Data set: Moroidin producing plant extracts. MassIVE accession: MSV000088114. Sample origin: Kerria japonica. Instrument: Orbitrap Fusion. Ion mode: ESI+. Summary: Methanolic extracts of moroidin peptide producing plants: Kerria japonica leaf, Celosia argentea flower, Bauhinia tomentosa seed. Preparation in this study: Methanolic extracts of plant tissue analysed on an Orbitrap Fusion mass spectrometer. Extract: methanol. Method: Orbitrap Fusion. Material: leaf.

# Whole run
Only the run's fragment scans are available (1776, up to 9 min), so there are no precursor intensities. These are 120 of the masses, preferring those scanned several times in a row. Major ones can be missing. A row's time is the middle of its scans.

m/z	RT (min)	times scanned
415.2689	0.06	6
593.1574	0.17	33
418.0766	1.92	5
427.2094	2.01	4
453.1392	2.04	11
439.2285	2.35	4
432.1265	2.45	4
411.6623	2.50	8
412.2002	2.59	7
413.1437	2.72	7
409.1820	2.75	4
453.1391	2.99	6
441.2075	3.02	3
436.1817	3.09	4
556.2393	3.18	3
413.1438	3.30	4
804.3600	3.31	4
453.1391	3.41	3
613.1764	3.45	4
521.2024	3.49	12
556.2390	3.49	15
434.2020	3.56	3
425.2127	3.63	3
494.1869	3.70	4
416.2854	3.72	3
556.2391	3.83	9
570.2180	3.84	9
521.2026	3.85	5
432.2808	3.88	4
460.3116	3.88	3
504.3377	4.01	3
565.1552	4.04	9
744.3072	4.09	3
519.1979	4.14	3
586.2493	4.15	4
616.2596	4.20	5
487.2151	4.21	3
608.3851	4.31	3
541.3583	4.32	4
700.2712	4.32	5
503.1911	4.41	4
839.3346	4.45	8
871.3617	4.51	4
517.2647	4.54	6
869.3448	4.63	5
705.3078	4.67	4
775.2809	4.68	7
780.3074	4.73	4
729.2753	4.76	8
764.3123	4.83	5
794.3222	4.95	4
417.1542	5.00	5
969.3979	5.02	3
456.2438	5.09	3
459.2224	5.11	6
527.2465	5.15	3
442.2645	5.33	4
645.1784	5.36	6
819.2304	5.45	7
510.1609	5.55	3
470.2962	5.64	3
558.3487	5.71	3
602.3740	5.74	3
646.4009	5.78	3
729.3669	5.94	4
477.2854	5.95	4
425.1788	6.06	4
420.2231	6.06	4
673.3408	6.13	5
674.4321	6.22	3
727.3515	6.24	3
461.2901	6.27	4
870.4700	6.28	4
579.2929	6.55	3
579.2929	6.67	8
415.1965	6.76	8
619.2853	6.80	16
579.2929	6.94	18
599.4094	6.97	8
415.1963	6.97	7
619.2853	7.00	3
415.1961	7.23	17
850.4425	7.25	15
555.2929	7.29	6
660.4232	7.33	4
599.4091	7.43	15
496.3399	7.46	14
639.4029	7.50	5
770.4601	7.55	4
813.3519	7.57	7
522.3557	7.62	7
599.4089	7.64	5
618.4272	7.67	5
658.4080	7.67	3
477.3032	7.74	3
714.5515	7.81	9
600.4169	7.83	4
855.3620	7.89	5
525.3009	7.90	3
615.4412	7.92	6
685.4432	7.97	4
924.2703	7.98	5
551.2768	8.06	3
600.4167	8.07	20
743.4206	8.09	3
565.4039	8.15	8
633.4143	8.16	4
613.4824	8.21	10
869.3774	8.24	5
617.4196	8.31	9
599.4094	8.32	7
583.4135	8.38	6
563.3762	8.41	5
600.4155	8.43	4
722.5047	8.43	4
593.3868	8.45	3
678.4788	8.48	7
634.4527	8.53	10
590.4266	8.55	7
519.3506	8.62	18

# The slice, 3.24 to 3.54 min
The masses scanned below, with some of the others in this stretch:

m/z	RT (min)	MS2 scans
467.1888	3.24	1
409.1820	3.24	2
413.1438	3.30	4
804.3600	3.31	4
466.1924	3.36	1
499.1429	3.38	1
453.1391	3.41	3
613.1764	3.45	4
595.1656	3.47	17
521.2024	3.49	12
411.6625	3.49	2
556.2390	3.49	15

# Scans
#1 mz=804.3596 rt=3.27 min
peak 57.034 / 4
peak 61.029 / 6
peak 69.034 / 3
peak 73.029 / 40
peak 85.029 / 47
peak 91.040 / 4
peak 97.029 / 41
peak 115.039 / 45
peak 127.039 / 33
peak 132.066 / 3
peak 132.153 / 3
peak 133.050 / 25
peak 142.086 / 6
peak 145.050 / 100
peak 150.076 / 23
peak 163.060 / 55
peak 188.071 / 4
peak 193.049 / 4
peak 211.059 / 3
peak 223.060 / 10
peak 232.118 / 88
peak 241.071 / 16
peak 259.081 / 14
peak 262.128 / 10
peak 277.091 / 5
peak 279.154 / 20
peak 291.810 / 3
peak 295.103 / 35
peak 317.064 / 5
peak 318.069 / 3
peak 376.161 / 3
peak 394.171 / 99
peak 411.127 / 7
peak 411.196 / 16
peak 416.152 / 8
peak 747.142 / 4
Best ion formula, uncertain: C32H58N3O20+. Another ion of the same compound would help confirm this.
Assigned peaks: m/z 61.029 C2H5O2+; m/z 73.029 C3H5O2+; m/z 85.029 C4H5O2+; m/z 97.029 C5H5O2+; m/z 115.039 C5H7O3+; m/z 127.039 C6H7O3+; m/z 133.050 C5H9O4+; m/z 142.086 C7H12NO2+; m/z 145.050 C6H9O4+; m/z 150.076 C5H12NO4+; m/z 163.060 C6H11O5+; m/z 193.049 C10H9O4+; m/z 223.060 C11H11O5+; m/z 232.118 C10H18NO5+; m/z 241.071 C11H13O6+; m/z 259.081 C11H15O7+; m/z 277.091 C11H17O8+; m/z 295.103 C11H19O9+; m/z 394.171 C16H28NO10+; m/z 411.196 C28H27O3+; m/z 416.152 C13H26N3O12+

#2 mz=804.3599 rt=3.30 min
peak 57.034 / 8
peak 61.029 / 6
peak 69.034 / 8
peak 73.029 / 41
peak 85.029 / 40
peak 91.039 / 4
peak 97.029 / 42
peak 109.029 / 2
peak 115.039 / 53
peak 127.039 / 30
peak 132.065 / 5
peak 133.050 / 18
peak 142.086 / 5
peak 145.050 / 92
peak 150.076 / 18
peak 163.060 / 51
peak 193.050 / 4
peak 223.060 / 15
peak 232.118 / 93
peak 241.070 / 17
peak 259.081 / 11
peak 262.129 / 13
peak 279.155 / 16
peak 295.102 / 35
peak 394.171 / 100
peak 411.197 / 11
Likely formula C16H27NO10 ([2M+NH4]+, ion C32H58N3O20+). Class: Organooxygen compounds. Another ion of the same compound would help confirm this.
Assigned peaks: m/z 57.034 C3H5O+; m/z 61.029 C2H5O2+; m/z 69.034 C4H5O+; m/z 73.029 C3H5O2+; m/z 85.029 C4H5O2+; m/z 91.039 C3H7O3+; m/z 97.029 C5H5O2+; m/z 115.039 C5H7O3+; m/z 127.039 C6H7O3+; m/z 132.065 C5H10NO3+; m/z 133.050 C5H9O4+; m/z 142.086 C7H12NO2+; m/z 145.050 C6H9O4+; m/z 150.076 C5H12NO4+; m/z 163.060 C6H11O5+; m/z 193.050 C10H9O4+; m/z 223.060 C11H11O5+; m/z 232.118 C10H18NO5+; m/z 241.070 C11H13O6+; m/z 259.081 C11H15O7+; m/z 262.129 C11H20NO6+; m/z 279.155 C11H23N2O6+; m/z 295.102 C11H19O9+; m/z 394.171 C16H28NO10+

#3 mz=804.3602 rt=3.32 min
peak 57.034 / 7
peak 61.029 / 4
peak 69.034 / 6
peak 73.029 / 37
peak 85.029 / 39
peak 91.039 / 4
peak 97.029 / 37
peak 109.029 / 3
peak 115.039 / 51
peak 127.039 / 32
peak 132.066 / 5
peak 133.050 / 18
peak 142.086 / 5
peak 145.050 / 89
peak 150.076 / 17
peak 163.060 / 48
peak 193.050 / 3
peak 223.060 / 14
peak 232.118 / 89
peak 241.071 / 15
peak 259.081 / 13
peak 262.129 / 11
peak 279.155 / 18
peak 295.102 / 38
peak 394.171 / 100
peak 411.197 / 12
Likely formula C16H27NO10 ([2M+NH4]+, ion C32H58N3O20+). Class: Organooxygen compounds. Another ion of the same compound would help confirm this.
Assigned peaks: m/z 57.034 C3H5O+; m/z 61.029 C2H5O2+; m/z 69.034 C4H5O+; m/z 73.029 C3H5O2+; m/z 85.029 C4H5O2+; m/z 91.039 C3H7O3+; m/z 97.029 C5H5O2+; m/z 115.039 C5H7O3+; m/z 127.039 C6H7O3+; m/z 132.066 C5H10NO3+; m/z 133.050 C5H9O4+; m/z 142.086 C7H12NO2+; m/z 145.050 C6H9O4+; m/z 150.076 C5H12NO4+; m/z 163.060 C6H11O5+; m/z 223.060 C11H11O5+; m/z 232.118 C10H18NO5+; m/z 241.071 C11H13O6+; m/z 259.081 C11H15O7+; m/z 262.129 C11H20NO6+; m/z 279.155 C11H23N2O6+; m/z 295.102 C11H19O9+; m/z 394.171 C16H28NO10+

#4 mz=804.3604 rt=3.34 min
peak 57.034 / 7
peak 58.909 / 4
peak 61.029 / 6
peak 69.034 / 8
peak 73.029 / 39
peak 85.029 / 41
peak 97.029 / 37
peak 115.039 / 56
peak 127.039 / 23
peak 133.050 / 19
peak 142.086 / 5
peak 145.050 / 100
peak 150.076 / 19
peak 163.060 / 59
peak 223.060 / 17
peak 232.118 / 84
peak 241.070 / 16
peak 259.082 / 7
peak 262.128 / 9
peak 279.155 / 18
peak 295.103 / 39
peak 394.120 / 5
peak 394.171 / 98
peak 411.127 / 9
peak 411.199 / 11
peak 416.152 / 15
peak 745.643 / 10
Likely formula C16H27NO10 ([2M+NH4]+, ion C32H58N3O20+). Class: Organooxygen compounds. Another ion of the same compound would help confirm this.
Assigned peaks: m/z 57.034 C3H5O+; m/z 61.029 C2H5O2+; m/z 69.034 C4H5O+; m/z 73.029 C3H5O2+; m/z 85.029 C4H5O2+; m/z 97.029 C5H5O2+; m/z 115.039 C5H7O3+; m/z 127.039 C6H7O3+; m/z 133.050 C5H9O4+; m/z 142.086 C7H12NO2+; m/z 145.050 C6H9O4+; m/z 150.076 C5H12NO4+; m/z 163.060 C6H11O5+; m/z 223.060 C11H11O5+; m/z 232.118 C10H18NO5+; m/z 241.070 C11H13O6+; m/z 259.082 C11H15O7+; m/z 262.128 C11H20NO6+; m/z 279.155 C11H23N2O6+; m/z 295.103 C11H19O9+; m/z 394.171 C16H28NO10+

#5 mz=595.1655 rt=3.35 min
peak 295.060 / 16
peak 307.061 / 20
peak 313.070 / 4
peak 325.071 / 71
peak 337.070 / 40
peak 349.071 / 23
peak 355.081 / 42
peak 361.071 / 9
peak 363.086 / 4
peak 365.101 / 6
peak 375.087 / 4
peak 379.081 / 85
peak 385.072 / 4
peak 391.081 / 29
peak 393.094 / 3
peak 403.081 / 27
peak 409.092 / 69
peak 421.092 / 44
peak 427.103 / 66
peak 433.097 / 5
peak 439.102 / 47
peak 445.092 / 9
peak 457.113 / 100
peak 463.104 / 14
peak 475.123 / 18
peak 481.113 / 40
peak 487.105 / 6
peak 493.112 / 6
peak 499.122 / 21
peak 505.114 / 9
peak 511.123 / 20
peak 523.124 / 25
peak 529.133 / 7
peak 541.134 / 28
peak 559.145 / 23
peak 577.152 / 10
Level 2: Vicenin 2 | C27H30O15 | [M+H]+ | O=c1cc(-c2ccc(O)cc2)oc2c(C3OC(CO)C(O)C(O)C3O)c(O)c(C3OC(CO)C(O)C(O)C3O)c(O)c12. (Phenylpropanoids and polyketides > Flavonoids).
Assigned peaks: m/z 295.060 C17H11O5+; m/z 307.061 C18H11O5+; m/z 313.070 C17H13O6+; m/z 325.071 C18H13O6+; m/z 337.070 C19H13O6+; m/z 355.081 C19H15O7+; m/z 427.103 C22H19O9+; m/z 433.097 C17H21O13+; m/z 445.092 C25H17O8+; m/z 457.113 C23H21O10+; m/z 463.104 C25H19O9+; m/z 481.113 C25H21O10+; m/z 499.122 C25H23O11+; m/z 505.114 C27H21O10+; m/z 511.123 C26H23O11+; m/z 523.124 C27H23O11+; m/z 541.134 C27H25O12+; m/z 559.145 C27H27O13+

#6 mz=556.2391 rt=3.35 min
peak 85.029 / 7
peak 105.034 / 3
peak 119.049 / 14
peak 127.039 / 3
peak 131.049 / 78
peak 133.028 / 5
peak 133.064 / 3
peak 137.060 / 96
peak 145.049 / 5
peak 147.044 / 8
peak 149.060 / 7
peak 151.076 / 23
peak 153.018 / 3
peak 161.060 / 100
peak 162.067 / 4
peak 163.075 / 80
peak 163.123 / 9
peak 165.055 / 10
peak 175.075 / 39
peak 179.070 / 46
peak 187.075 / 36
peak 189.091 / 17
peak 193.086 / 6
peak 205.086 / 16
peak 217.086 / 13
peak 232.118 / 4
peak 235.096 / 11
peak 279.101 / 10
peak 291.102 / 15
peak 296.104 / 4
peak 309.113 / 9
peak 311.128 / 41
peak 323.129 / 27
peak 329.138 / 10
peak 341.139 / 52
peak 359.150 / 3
[M+NH4]+ of C26H34O12; a weak lead is COc1cc(C(OC2OC(CO)C(O)C(O)C2O)C(CO)Oc2ccc(C=CCO)cc2OC)ccc1O or something close to it.
Assigned peaks: m/z 85.029 C4H5O2+; m/z 119.049 C8H7O+; m/z 131.049 C9H7O+; m/z 133.028 C8H5O2+; m/z 137.060 C8H9O2+; m/z 145.049 C6H9O4+; m/z 147.044 C9H7O2+; m/z 149.060 C9H9O2+; m/z 151.076 C9H11O2+; m/z 161.060 C10H9O2+; m/z 163.075 C10H11O2+; m/z 165.055 C9H9O3+; m/z 175.075 C11H11O2+; m/z 179.070 C10H11O3+; m/z 187.075 C12H11O2+; m/z 189.091 C12H13O2+; m/z 193.086 C11H13O3+; m/z 205.086 C12H13O3+; m/z 217.086 C13H13O3+; m/z 232.118 C10H18NO5+; m/z 235.096 C13H15O4+; m/z 279.101 C18H15O3+; m/z 291.102 C19H15O3+; m/z 329.138 C19H21O5+

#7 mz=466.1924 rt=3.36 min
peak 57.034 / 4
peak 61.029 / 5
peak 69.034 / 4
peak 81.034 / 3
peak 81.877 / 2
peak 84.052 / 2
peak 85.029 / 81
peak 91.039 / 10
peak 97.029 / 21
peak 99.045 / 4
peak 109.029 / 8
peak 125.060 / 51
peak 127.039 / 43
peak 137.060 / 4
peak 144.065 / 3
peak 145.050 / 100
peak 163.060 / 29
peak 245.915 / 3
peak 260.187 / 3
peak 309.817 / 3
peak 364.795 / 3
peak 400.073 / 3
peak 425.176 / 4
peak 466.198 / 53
Formula C19H28O12, ion [M+NH4]+. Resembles Orcinol gentiobioside (Cc1cc(O)cc(OC2OC(COC3OC(CO)C(O)C(O)C3O)C(O)C(O)C2O)c1) but not peak for peak; possibly an isomer. (Organic oxygen compounds > Organooxygen compounds).
Assigned peaks: m/z 57.034 C3H5O+; m/z 61.029 C2H5O2+; m/z 69.034 C4H5O+; m/z 81.034 C5H5O+; m/z 85.029 C4H5O2+; m/z 97.029 C5H5O2+; m/z 109.029 C6H5O2+; m/z 125.060 C7H9O2+; m/z 127.039 C6H7O3+; m/z 145.050 C6H9O4+; m/z 163.060 C6H11O5+

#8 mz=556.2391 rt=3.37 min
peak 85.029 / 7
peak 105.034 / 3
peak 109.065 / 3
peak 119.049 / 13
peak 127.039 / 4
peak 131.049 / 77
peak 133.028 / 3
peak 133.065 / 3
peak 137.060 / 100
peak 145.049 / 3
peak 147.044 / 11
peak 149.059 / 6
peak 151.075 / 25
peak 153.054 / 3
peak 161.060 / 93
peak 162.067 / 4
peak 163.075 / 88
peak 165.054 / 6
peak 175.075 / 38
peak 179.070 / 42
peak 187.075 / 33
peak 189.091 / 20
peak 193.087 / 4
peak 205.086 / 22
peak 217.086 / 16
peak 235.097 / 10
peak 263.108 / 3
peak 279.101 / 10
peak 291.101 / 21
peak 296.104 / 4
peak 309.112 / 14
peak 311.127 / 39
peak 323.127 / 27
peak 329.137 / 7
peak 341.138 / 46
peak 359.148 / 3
[M+NH4]+ of C26H34O12; a weak lead is COc1cc(C(OC2OC(CO)C(O)C(O)C2O)C(CO)Oc2ccc(C=CCO)cc2OC)ccc1O or something close to it.
Assigned peaks: m/z 85.029 C4H5O2+; m/z 119.049 C8H7O+; m/z 127.039 C6H7O3+; m/z 131.049 C9H7O+; m/z 137.060 C8H9O2+; m/z 147.044 C9H7O2+; m/z 149.059 C9H9O2+; m/z 151.075 C9H11O2+; m/z 161.060 C10H9O2+; m/z 163.075 C10H11O2+; m/z 165.054 C9H9O3+; m/z 175.075 C11H11O2+; m/z 179.070 C10H11O3+; m/z 187.075 C12H11O2+; m/z 189.091 C12H13O2+; m/z 193.087 C11H13O3+; m/z 205.086 C12H13O3+; m/z 217.086 C13H13O3+; m/z 235.097 C13H15O4+; m/z 279.101 C18H15O3+; m/z 291.101 C19H15O3+

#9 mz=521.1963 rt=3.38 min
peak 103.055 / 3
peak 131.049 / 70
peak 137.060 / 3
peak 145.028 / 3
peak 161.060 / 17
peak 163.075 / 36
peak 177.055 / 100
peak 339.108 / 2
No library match. Ranked ion formulas (unconfirmed): C33H29O6+, score 0.73; C21H33N2O13+, score 0.09. Top candidate: [M+H]+ of C33H28O6. Under C33H29O6+: peaks explained: 177.055 C10H9O3+, 163.075 C10H11O2+, 161.060 C10H9O2+, 131.049 C9H7O+.

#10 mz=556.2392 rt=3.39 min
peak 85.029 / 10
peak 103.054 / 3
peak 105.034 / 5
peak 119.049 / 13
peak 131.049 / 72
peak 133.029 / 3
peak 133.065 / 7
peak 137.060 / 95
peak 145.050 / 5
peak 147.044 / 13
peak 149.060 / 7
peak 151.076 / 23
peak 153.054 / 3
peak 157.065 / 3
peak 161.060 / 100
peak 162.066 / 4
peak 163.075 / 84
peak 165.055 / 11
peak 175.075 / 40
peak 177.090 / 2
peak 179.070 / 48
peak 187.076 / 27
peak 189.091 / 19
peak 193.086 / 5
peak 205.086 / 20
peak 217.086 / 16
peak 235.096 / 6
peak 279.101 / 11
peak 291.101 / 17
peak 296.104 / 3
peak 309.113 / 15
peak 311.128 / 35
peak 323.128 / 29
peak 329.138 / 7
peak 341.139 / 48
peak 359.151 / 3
[M+NH4]+ of C26H34O12; a weak lead is COc1cc(C(OC2OC(CO)C(O)C(O)C2O)C(CO)Oc2ccc(C=CCO)cc2OC)ccc1O or something close to it.
Assigned peaks: m/z 85.029 C4H5O2+; m/z 105.034 C7H5O+; m/z 119.049 C8H7O+; m/z 131.049 C9H7O+; m/z 133.065 C9H9O+; m/z 137.060 C8H9O2+; m/z 145.050 C6H9O4+; m/z 147.044 C9H7O2+; m/z 149.060 C9H9O2+; m/z 151.076 C9H11O2+; m/z 161.060 C10H9O2+; m/z 163.075 C10H11O2+; m/z 165.055 C9H9O3+; m/z 175.075 C11H11O2+; m/z 179.070 C10H11O3+; m/z 187.076 C12H11O2+; m/z 189.091 C12H13O2+; m/z 193.086 C11H13O3+; m/z 205.086 C12H13O3+; m/z 217.086 C13H13O3+; m/z 235.096 C13H15O4+; m/z 291.101 C19H15O3+

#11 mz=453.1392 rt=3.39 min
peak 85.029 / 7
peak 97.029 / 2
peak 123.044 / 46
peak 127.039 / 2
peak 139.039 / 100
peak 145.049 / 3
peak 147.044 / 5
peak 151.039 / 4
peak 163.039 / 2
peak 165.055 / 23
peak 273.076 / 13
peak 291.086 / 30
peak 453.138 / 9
[M+H]+ of C21H24O11; a weak lead is Catechin 7-O-glucopyranoside, OCC1OC(Oc2cc(O)c3c(c2)OC(c2ccc(O)c(O)c2)C(O)C3)C(O)C(O)C1O or something close to it. Class: Flavonoids.
Candidates for C21H24O11 [M+H]+, with the chance of each: 31% Catechin 7-O-glucopyranoside, OCC1OC(Oc2cc(O)c3c(c2)OC(c2ccc(O)c(O)c2)C(O)C3)C(O)C(O)C1O; 17% Catechin-5-O-glucoside, OCC1OC(Oc2cc(O)cc3c2CC(O)C(c2ccc(O)c(O)c2)O3)C(O)C(O)C1O; 7% Catechin 4'-O-glucopyranoside, OCC1OC(Oc2ccc(C3Oc4cc(O)cc(O)c4CC3O)cc2O)C(O)C(O)C1O; 5% Catechin 3'-glucoside, OCC1OC(Oc2cc(C3Oc4cc(O)cc(O)c4CC3O)ccc2O)C(O)C(O)C1O; 40% not listed
Assigned peaks: m/z 85.029 C4H5O2+; m/z 123.044 C7H7O2+; m/z 139.039 C7H7O3+; m/z 147.044 C9H7O2+; m/z 165.055 C9H9O3+; m/z 273.076 C15H13O5+; m/z 291.086 C15H15O6+; m/z 453.138 C21H25O11+ (precursor)

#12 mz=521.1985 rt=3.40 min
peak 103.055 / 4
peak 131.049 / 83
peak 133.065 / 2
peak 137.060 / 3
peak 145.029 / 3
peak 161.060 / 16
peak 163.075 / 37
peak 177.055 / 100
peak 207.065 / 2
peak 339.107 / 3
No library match. Ranked ion formulas (unconfirmed): C21H33N2O13+, score 0.20; C24H34NaO11+, score 0.10.

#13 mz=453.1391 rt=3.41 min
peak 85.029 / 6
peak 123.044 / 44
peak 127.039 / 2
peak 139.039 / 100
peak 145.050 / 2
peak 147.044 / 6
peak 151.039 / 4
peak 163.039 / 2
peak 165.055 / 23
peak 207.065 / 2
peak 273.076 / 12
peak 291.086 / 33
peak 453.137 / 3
[M+H]+ of C21H24O11; a weak lead is Catechin 7-O-glucopyranoside, OCC1OC(Oc2cc(O)c3c(c2)OC(c2ccc(O)c(O)c2)C(O)C3)C(O)C(O)C1O or something close to it. Class: Flavonoids.
Candidates for C21H24O11 [M+H]+, with the chance of each: 31% Catechin 7-O-glucopyranoside, OCC1OC(Oc2cc(O)c3c(c2)OC(c2ccc(O)c(O)c2)C(O)C3)C(O)C(O)C1O; 17% Catechin-5-O-glucoside, OCC1OC(Oc2cc(O)cc3c2CC(O)C(c2ccc(O)c(O)c2)O3)C(O)C(O)C1O; 7% Catechin 4'-O-glucopyranoside, OCC1OC(Oc2ccc(C3Oc4cc(O)cc(O)c4CC3O)cc2O)C(O)C(O)C1O; 5% Catechin 3'-glucoside, OCC1OC(Oc2cc(C3Oc4cc(O)cc(O)c4CC3O)ccc2O)C(O)C(O)C1O; 40% not listed
Assigned peaks: m/z 85.029 C4H5O2+; m/z 123.044 C7H7O2+; m/z 139.039 C7H7O3+; m/z 147.044 C9H7O2+; m/z 165.055 C9H9O3+; m/z 273.076 C15H13O5+; m/z 291.086 C15H15O6+; m/z 453.137 C21H25O11+ (precursor)

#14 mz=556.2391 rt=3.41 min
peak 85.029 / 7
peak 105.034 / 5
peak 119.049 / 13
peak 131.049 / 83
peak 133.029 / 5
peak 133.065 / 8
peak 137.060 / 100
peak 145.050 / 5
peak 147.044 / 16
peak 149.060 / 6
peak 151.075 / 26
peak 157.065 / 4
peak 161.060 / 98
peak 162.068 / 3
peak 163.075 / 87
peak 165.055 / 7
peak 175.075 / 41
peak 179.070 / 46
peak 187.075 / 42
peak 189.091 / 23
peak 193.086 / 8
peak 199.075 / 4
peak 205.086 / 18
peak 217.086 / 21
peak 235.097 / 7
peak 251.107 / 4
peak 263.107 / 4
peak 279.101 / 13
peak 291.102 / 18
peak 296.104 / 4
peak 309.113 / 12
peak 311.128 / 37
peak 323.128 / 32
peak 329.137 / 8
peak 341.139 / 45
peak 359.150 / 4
[M+NH4]+ of C26H34O12; a weak lead is COc1cc(C(OC2OC(CO)C(O)C(O)C2O)C(CO)Oc2ccc(C=CCO)cc2OC)ccc1O or something close to it.
Assigned peaks: m/z 85.029 C4H5O2+; m/z 105.034 C7H5O+; m/z 119.049 C8H7O+; m/z 131.049 C9H7O+; m/z 133.029 C8H5O2+; m/z 133.065 C9H9O+; m/z 137.060 C8H9O2+; m/z 145.050 C6H9O4+; m/z 147.044 C9H7O2+; m/z 149.060 C9H9O2+; m/z 151.075 C9H11O2+; m/z 157.065 C11H9O+; m/z 161.060 C10H9O2+; m/z 163.075 C10H11O2+; m/z 165.055 C9H9O3+; m/z 175.075 C11H11O2+; m/z 179.070 C10H11O3+; m/z 187.075 C12H11O2+; m/z 189.091 C12H13O2+; m/z 193.086 C11H13O3+; m/z 199.075 C13H11O2+; m/z 205.086 C12H13O3+; m/z 217.086 C13H13O3+; m/z 235.097 C13H15O4+; m/z 291.102 C19H15O3+

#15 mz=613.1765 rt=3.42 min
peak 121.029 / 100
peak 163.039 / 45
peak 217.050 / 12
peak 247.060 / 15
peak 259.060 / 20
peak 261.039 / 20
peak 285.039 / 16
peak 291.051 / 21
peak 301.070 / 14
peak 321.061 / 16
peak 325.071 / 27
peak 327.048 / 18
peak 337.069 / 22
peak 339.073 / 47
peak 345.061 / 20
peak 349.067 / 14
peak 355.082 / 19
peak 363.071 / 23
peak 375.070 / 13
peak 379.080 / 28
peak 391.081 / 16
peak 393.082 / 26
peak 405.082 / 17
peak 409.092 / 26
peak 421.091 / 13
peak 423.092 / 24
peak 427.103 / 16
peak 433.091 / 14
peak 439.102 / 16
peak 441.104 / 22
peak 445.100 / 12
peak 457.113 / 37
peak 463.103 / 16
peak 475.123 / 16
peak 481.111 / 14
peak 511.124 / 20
[M+H]+ of C27H32O16; a weak lead is O=C(CC(=O)c1c(O)c(C2OC(CO)C(O)C(O)C2O)c(O)c(C2OC(CO)C(O)C(O)C2O)c1O)c1ccc(O)cc1 or something close to it.
Candidates for C27H32O16 [M+H]+, with the chance of each: 41% O=C(CC(=O)c1c(O)c(C2OC(CO)C(O)C(O)C2O)c(O)c(C2OC(CO)C(O)C(O)C2O)c1O)c1ccc(O)cc1; 14% O=C1CC(O)(c2ccc(O)cc2)Oc2c1c(O)c(C1OC(CO)C(O)C(O)C1O)c(O)c2C1OC(CO)C(O)C(O)C1O; 45% not listed
Assigned peaks: m/z 121.029 C7H5O2+; m/z 163.039 C9H7O3+; m/z 217.050 C12H9O4+; m/z 247.060 C13H11O5+; m/z 259.060 C14H11O5+; m/z 261.039 C13H9O6+; m/z 285.039 C15H9O6+; m/z 291.051 C14H11O7+; m/z 301.070 C16H13O6+; m/z 321.061 C15H13O8+; m/z 325.071 C18H13O6+; m/z 345.061 C17H13O8+; m/z 355.082 C19H15O7+; m/z 363.071 C17H15O9+; m/z 393.082 C18H17O10+; m/z 405.082 C19H17O10+; m/z 423.092 C19H19O11+; m/z 433.091 C24H17O8+; m/z 441.104 C19H21O12+; m/z 463.103 C25H19O9+; m/z 475.123 C23H23O11+; m/z 511.124 C26H23O11+

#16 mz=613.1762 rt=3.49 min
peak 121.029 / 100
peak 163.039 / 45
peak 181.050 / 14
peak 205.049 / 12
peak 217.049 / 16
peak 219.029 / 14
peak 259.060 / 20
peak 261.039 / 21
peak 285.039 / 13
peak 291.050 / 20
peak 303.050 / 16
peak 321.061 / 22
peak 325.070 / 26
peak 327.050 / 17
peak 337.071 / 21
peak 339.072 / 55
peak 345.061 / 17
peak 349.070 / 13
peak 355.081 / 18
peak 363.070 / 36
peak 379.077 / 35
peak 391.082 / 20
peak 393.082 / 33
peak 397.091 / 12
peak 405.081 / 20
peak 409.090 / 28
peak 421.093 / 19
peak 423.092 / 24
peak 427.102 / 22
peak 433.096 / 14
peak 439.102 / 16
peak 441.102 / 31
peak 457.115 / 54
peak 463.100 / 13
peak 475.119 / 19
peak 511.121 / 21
[M+H]+ of C27H32O16; a weak lead is O=C(CC(=O)c1c(O)c(C2OC(CO)C(O)C(O)C2O)c(O)c(C2OC(CO)C(O)C(O)C2O)c1O)c1ccc(O)cc1 or something close to it.
Candidates for C27H32O16 [M+H]+, with the chance of each: 41% O=C(CC(=O)c1c(O)c(C2OC(CO)C(O)C(O)C2O)c(O)c(C2OC(CO)C(O)C(O)C2O)c1O)c1ccc(O)cc1; 14% O=C1CC(O)(c2ccc(O)cc2)Oc2c1c(O)c(C1OC(CO)C(O)C(O)C1O)c(O)c2C1OC(CO)C(O)C(O)C1O; 45% not listed
Assigned peaks: m/z 121.029 C7H5O2+; m/z 163.039 C9H7O3+; m/z 181.050 C9H9O4+; m/z 205.049 C11H9O4+; m/z 217.049 C12H9O4+; m/z 219.029 C11H7O5+; m/z 259.060 C14H11O5+; m/z 261.039 C13H9O6+; m/z 285.039 C15H9O6+; m/z 291.050 C14H11O7+; m/z 303.050 C15H11O7+; m/z 321.061 C15H13O8+; m/z 325.070 C18H13O6+; m/z 327.050 C17H11O7+; m/z 337.071 C19H13O6+; m/z 339.072 C15H15O9+; m/z 345.061 C17H13O8+; m/z 355.081 C19H15O7+; m/z 363.070 C17H15O9+; m/z 393.082 C18H17O10+; m/z 423.092 C19H19O11+

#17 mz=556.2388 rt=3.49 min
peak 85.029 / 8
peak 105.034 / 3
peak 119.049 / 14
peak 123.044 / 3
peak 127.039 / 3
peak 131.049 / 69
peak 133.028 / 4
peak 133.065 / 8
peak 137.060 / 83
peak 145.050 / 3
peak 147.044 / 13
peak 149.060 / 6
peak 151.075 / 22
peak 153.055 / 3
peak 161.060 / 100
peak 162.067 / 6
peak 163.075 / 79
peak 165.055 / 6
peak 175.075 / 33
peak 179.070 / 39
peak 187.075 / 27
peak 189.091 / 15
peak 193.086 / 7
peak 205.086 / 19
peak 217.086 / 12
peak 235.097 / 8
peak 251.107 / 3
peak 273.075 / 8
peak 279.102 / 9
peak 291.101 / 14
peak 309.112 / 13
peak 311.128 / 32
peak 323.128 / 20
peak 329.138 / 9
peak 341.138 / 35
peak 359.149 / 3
[M+NH4]+ of C26H34O12; a weak lead is COc1cc(C(OC2OC(CO)C(O)C(O)C2O)C(CO)Oc2ccc(C=CCO)cc2OC)ccc1O or something close to it.
Assigned peaks: m/z 85.029 C4H5O2+; m/z 119.049 C8H7O+; m/z 131.049 C9H7O+; m/z 133.065 C9H9O+; m/z 137.060 C8H9O2+; m/z 147.044 C9H7O2+; m/z 149.060 C9H9O2+; m/z 151.075 C9H11O2+; m/z 161.060 C10H9O2+; m/z 163.075 C10H11O2+; m/z 165.055 C9H9O3+; m/z 175.075 C11H11O2+; m/z 179.070 C10H11O3+; m/z 187.075 C12H11O2+; m/z 189.091 C12H13O2+; m/z 193.086 C11H13O3+; m/z 205.086 C12H13O3+; m/z 217.086 C13H13O3+; m/z 235.097 C13H15O4+; m/z 273.075 C15H13O5+; m/z 279.102 C18H15O3+; m/z 291.101 C19H15O3+; m/z 329.138 C19H21O5+

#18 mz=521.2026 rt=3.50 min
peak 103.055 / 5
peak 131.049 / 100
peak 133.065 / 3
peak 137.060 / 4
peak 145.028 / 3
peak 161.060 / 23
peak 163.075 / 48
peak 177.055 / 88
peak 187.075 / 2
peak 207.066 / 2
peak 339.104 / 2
Ion formula C26H33O11+; adduct and structure open.
Assigned peaks: m/z 103.055 C8H7+; m/z 131.049 C9H7O+; m/z 137.060 C8H9O2+; m/z 161.060 C10H9O2+; m/z 163.075 C10H11O2+; m/z 177.055 C10H9O3+

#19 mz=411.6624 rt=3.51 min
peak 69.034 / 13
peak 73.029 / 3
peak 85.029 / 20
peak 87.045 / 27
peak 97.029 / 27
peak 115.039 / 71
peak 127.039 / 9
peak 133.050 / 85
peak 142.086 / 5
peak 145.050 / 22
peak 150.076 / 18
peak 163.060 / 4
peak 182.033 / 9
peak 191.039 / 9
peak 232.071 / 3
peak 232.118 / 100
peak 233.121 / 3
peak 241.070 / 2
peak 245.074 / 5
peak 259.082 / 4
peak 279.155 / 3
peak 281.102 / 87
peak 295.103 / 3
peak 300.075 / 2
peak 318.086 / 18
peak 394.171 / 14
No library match. Formula: undetermined. Fragments with one fitting formula: 150.076 C5H12NO4+, 145.050 C6H9O4+, 133.050 C5H9O4+, 127.039 C6H7O3+, 115.039 C5H7O3+, 97.029 C5H5O2+, 87.045 C4H7O2+, 85.029 C4H5O2+.

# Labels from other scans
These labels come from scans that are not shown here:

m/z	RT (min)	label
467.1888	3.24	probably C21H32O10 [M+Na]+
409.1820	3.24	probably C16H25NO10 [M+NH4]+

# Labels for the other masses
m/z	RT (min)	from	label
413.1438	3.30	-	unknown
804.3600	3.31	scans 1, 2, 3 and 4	probably C16H27NO10 [2M+NH4]+
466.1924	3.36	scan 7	tentatively Orcinol gentiobioside or an isomer, C19H28O12 [M+NH4]+
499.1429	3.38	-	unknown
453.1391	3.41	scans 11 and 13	tentatively Catechin 7-O-glucopyranoside or an isomer, C21H24O11 [M+H]+
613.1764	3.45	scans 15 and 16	tentatively O=C(CC(=O)c1c(O)c(C2OC(CO)C(O)C(O)C2O)c(O)c(C2OC(CO)C(O)C(O)C2O)c1O)c1ccc(O)cc1 or an isomer, C27H32O16 [M+H]+
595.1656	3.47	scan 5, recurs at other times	putatively Vicenin 2, C27H30O15 [M+H]+ (perhaps background, or a peak's tail)
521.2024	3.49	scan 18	C26H33O11+
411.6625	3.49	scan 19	unknown
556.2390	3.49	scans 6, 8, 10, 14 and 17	tentatively COc1cc(C(OC2OC(CO)C(O)C(O)C2O)C(CO)Oc2ccc(C=CCO)cc2OC)ccc1O or an isomer, C26H34O12 [M+NH4]+